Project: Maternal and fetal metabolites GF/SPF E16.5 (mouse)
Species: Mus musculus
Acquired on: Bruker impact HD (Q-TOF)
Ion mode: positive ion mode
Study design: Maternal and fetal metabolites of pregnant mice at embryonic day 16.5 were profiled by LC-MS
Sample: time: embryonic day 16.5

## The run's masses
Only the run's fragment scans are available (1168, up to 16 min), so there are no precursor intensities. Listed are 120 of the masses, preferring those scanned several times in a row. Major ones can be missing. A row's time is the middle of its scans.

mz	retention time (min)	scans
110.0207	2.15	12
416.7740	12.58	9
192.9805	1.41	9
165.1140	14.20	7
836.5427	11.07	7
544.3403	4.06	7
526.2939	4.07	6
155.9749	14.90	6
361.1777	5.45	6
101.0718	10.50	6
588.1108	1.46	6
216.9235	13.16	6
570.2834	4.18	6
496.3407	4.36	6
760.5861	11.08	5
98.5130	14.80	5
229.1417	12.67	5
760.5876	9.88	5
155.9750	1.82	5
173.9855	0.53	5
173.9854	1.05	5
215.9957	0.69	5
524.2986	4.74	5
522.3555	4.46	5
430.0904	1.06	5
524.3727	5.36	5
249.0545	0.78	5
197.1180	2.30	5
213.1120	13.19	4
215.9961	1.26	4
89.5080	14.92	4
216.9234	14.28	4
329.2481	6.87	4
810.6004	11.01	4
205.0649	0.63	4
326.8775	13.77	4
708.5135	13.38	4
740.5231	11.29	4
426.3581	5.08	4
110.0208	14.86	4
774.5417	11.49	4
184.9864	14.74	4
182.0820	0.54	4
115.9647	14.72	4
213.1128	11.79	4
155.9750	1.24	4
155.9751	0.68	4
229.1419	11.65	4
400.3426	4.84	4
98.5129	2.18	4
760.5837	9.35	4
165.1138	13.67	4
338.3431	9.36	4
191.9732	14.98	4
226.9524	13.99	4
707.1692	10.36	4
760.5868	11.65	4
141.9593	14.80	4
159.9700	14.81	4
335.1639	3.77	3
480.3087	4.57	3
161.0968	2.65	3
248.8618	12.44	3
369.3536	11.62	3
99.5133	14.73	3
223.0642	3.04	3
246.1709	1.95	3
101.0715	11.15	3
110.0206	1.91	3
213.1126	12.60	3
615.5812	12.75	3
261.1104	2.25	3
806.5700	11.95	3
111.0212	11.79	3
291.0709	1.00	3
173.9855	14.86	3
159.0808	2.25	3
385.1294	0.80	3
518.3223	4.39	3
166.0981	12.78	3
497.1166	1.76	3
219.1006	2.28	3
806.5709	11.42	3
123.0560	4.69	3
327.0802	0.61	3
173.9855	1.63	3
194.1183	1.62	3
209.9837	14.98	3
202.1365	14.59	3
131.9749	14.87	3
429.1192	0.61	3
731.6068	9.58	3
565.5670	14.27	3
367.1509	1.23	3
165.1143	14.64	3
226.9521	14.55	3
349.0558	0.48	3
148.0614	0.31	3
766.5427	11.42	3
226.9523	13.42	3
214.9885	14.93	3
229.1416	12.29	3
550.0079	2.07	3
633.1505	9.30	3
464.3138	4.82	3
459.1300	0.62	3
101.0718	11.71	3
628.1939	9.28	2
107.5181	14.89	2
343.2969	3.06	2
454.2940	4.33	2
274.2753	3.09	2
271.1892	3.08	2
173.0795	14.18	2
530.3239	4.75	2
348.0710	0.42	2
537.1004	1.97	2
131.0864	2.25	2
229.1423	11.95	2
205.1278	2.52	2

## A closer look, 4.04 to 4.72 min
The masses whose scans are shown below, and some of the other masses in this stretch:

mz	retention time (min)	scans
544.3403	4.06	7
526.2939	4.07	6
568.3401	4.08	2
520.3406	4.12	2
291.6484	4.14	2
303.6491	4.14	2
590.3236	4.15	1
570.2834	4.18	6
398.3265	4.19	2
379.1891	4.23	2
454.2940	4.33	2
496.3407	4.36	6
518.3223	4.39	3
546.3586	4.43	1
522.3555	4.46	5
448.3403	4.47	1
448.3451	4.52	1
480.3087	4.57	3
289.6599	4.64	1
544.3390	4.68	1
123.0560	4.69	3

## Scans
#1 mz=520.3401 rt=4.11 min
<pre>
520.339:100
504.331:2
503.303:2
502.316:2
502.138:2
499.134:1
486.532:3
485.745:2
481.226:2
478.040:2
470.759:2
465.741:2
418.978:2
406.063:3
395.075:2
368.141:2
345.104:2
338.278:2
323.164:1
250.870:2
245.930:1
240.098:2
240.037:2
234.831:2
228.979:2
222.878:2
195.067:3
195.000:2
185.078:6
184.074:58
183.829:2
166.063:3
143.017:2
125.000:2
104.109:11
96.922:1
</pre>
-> A weak lead: LPC 18:2, C26H50NO7P, [M+H]+.
Peak formulas, by exact mass:
- 166.063 C5H13NO3P+
- 520.339 C26H51NO7P+ precursor

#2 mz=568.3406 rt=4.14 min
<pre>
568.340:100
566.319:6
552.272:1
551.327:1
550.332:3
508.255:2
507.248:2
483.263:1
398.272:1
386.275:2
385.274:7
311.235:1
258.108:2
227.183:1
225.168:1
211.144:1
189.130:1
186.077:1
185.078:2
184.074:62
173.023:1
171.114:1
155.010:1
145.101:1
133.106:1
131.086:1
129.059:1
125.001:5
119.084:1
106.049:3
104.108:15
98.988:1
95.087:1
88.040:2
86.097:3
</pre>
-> Level 3: LPC 22:6 | C30H50NO7P | [M+H]+.
Peak formulas, by exact mass:
- 86.097 C5H12N+
- 104.108 C5H14NO+
- 106.049 C3H8NO3+
- 385.274 C25H37O3+ (loss of C5H14NO4P)
- 568.340 C30H51NO7P+ precursor

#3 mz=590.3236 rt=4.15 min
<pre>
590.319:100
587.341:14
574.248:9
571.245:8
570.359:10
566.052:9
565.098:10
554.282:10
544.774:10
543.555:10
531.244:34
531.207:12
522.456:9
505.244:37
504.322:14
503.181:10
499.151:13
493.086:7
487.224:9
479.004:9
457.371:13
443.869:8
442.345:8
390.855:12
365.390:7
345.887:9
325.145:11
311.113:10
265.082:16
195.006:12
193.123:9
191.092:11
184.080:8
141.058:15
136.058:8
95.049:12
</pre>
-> Comes out with scan 2, and together they fit one molecule, C30H50NO7P, as [M+H]+ there and [M+Na]+ here. That would make the ion C30H50NNaO7P+.

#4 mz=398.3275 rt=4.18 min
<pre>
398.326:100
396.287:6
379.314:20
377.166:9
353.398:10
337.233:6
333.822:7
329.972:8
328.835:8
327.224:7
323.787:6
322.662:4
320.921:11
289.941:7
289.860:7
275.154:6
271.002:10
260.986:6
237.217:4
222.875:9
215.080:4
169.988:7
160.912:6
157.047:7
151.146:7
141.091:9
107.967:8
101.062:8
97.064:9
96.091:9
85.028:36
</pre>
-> Ion formula probably C23H44NO4+.

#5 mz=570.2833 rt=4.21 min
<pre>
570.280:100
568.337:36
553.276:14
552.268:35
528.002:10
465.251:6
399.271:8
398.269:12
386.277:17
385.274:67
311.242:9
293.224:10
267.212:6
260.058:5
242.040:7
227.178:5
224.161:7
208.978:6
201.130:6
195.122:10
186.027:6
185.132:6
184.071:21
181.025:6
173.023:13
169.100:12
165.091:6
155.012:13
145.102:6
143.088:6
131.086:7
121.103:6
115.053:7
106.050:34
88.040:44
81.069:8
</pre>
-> Likely the lipid LPS 22:6 (C28H44NO9P, [M+H]+).
Peak formulas, by exact mass:
- 81.069 C6H9+
- 106.050 C3H8NO3+
- 115.053 C9H7+
- 131.086 C10H11+
- 165.091 C10H13O2+
- 169.100 C13H13+
- 181.025 C5H10O5P+
- 184.071 C5H15NO4P+
- 185.132 C14H17+
- 195.122 C8H19O5+
- 227.178 C17H23+
- 242.040 C6H13NO7P+
- 267.212 C20H27+
- 385.274 C25H37O3+ (loss of C3H8NO6P)
- 398.269 C25H36NO3+ (loss of C3H9O6P)
- 399.271 C22H39O6+ (loss of C6H6NO3P)
- 552.268 C28H43NO8P+ (loss of H2O)
- 553.276 C28H44NO8P+•
- 570.280 C28H45NO9P+ precursor

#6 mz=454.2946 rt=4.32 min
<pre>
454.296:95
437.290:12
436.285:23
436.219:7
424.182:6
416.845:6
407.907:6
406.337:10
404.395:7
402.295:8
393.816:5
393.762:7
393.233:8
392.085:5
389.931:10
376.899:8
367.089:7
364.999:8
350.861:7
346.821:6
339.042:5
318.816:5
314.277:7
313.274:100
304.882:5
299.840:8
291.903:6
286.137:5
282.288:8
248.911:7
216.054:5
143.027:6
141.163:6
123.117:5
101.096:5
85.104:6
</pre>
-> lysophosphatidylethanolamine; LPE 16:0; C21H44NO7P; [M+H]+.
Peak formulas, by exact mass:
- 101.096 C6H13O+
- 123.117 C9H15+
- 141.163 C10H21+
- 313.274 C19H37O3+ (loss of C2H8NO4P)
- 454.296 C21H45NO7P+ precursor

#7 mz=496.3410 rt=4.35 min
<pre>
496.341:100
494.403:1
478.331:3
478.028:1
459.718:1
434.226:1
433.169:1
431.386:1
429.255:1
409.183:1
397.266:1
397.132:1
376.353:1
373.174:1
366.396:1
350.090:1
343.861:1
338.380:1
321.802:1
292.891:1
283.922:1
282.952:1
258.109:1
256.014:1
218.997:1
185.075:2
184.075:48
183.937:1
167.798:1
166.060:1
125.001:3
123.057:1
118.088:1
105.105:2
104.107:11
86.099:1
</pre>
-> Lipid: LPC 16:0 (C24H50NO7P, [M+H]+).
Peak formulas, by exact mass:
- 104.107 C5H14NO+
- 125.001 C2H6O4P+
- 496.341 C24H51NO7P+ precursor

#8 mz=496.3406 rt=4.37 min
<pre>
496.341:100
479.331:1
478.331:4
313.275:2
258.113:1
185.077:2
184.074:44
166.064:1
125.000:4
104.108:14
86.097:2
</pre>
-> Fragments are those of a lysophosphatidylcholine. Mass fits LPC 16:0, C24H50NO7P, as [M+H]+. The spectrum gives chain length, not branching or attachment site.
Peak formulas, by exact mass:
- 104.108 C5H14NO+
- 125.000 C2H6O4P+
- 478.331 C24H49NO6P+ (loss of H2O)
- 496.341 C24H51NO7P+ precursor

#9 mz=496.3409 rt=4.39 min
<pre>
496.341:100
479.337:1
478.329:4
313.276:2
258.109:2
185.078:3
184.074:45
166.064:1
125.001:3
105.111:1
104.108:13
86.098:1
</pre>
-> lysophosphatidylcholine; LPC 16:0; C24H50NO7P; [M+H]+.
Peak formulas, by exact mass:
- 104.108 C5H14NO+
- 478.329 C24H49NO6P+ (loss of H2O)
- 496.341 C24H51NO7P+ precursor

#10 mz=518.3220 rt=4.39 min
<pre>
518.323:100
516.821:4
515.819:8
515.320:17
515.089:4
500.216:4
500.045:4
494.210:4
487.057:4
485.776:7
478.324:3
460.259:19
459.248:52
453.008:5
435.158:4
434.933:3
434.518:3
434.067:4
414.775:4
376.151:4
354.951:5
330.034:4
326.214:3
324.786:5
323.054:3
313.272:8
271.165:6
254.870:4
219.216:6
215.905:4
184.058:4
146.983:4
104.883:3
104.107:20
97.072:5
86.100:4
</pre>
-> Comes out with scan 7, and the two masses fit one molecule, C24H50NO7P, as [M+H]+ there and [M+Na]+ here. A weak lead: LPC 16:0, C24H50NO7P, [M+Na]+.
Peak formulas, by exact mass:
- 104.107 C5H14NO+
- 146.983 C4H4O4P+
- 184.058 C6H11NNaO4+
- 313.272 C19H37O3+
- 459.248 C21H41NaO7P+ (loss of C3H9N)
- 518.323 C24H50NNaO7P+ precursor

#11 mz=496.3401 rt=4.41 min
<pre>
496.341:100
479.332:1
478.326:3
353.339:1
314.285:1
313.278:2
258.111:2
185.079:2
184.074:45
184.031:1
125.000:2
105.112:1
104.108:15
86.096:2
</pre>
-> Fragments are those of a lysophosphatidylcholine. Mass fits LPC 16:0, C24H50NO7P, as [M+H]+. The spectrum gives chain length, not branching or attachment site.
Peak formulas, by exact mass:
- 86.096 C5H12N+
- 125.000 C2H6O4P+
- 478.326 C24H49NO6P+ (loss of H2O)
- 496.341 C24H51NO7P+ precursor

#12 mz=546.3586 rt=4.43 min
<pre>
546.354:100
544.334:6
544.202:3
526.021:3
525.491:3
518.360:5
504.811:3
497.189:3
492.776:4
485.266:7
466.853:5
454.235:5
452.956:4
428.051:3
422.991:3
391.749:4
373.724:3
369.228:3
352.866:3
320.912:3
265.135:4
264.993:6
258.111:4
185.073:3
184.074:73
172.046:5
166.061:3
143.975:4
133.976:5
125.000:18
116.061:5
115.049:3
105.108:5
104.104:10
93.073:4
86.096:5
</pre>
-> Ion formula probably C28H53NO7P+. Class: Glycerophospholipids.
Peak formulas, by exact mass:
- 86.096 C5H12N+
- 125.000 C2H6O4P+
- 518.360 C27H53NO6P+ (loss of CO)
- 546.354 C28H53NO7P+ precursor

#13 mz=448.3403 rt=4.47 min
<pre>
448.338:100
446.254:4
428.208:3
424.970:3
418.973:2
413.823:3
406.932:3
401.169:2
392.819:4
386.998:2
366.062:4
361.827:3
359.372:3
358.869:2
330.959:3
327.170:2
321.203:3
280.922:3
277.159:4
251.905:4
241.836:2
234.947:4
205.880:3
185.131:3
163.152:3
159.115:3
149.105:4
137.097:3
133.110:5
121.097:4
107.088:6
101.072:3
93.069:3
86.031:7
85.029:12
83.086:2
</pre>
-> Ion formula probably C27H46NO4+.

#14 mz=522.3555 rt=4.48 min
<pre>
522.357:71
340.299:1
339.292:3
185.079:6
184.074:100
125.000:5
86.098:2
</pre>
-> The ion is C26H53NO7P+. Class: Glycerophospholipids.
Peak formulas, by exact mass:
- 125.000 C2H6O4P+
- 522.357 C26H53NO7P+ precursor

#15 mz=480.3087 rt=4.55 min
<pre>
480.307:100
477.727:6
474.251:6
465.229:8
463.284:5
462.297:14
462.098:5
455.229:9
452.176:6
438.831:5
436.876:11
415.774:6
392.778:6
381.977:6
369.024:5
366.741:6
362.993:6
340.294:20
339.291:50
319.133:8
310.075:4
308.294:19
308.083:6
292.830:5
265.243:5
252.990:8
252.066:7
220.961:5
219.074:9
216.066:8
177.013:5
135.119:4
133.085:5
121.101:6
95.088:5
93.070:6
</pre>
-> lysophosphatidylethanolamine; LPE 18:1; C23H46NO7P; [M+H]+. The chain is known only by its carbons and double bonds.
Peak formulas, by exact mass:
- 93.070 C7H9+
- 121.101 C9H13+
- 133.085 C6H13O3+
- 308.294 C20H38NO+ (loss of C3H9O6P)
- 462.297 C23H45NO6P+ (loss of H2O)
- 463.284 C23H44O7P+ (loss of NH3)
- 480.307 C23H47NO7P+ precursor

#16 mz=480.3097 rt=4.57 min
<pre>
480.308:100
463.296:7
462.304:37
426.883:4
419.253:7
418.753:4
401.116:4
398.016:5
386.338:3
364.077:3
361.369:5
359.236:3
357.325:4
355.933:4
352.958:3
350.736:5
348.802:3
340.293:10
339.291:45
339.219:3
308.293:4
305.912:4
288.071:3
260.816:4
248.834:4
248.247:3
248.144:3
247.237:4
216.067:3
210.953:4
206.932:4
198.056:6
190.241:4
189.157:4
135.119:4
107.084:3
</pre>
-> Level 3: LPE 18:1 | C23H46NO7P | [M+H]+.
Peak formulas, by exact mass:
- 107.084 C8H11+
- 248.144 C18H18N+
- 308.293 C20H38NO+ (loss of C3H9O6P)
- 339.291 C21H39O3+ (loss of C2H8NO4P)
- 419.253 C21H40O6P+ (loss of C2H7NO)
- 480.308 C23H47NO7P+ precursor

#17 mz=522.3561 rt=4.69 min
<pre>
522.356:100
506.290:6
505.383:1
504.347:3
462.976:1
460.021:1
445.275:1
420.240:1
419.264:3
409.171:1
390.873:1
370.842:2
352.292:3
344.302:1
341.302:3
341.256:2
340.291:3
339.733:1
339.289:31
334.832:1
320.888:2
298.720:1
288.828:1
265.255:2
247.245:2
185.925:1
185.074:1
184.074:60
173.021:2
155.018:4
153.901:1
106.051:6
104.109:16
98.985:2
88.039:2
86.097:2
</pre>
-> The ion is C26H53NO7P+. Class: Glycerophospholipids.
Peak formulas, by exact mass:
- 86.097 C5H12N+
- 339.289 C21H39O3+ (loss of C5H14NO4P)
- 341.302 C21H41O3+ (loss of C5H12NO4P)
- 504.347 C26H51NO6P+ (loss of H2O)
- 522.356 C26H53NO7P+ precursor

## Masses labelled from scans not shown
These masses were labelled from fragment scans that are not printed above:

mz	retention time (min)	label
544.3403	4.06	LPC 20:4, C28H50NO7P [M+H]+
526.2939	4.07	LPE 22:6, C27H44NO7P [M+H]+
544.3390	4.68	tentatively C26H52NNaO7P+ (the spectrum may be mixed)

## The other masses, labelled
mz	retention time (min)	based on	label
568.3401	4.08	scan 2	LPC 22:6, C30H50NO7P [M+H]+
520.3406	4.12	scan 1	tentatively LPC 18:2, C26H50NO7P [M+H]+
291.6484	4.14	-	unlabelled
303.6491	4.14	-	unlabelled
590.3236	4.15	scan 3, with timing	probably [M+Na]+ of the molecule that gives 568.3401 (LPC 22:6)
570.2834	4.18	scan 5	likely LPS 22:6, C28H44NO9P [M+H]+
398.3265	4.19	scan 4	tentatively C23H44NO4+
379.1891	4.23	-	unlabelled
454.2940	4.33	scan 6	LPE 16:0, C21H44NO7P [M+H]+
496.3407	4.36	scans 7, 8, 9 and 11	LPC 16:0, C24H50NO7P [M+H]+
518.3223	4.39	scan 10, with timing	probably [M+Na]+ of the molecule that gives 496.3407 (LPC 16:0)
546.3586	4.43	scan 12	tentatively C28H53NO7P+
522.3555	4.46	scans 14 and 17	C26H53NO7P+
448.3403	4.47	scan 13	tentatively C27H46NO4+
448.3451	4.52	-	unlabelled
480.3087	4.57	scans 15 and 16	LPE 18:1, C23H46NO7P [M+H]+
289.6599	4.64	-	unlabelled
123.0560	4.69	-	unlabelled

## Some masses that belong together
- At 4.08 min, 2 masses probably come from one molecule, LPC 22:6 (C30H50NO7P): 568.3401 [M+H]+ and 590.3236 [M+Na]+.
- At 4.36 min, 2 masses probably come from one molecule, LPC 16:0 (C24H50NO7P): 496.3407 [M+H]+ and 518.3223 [M+Na]+.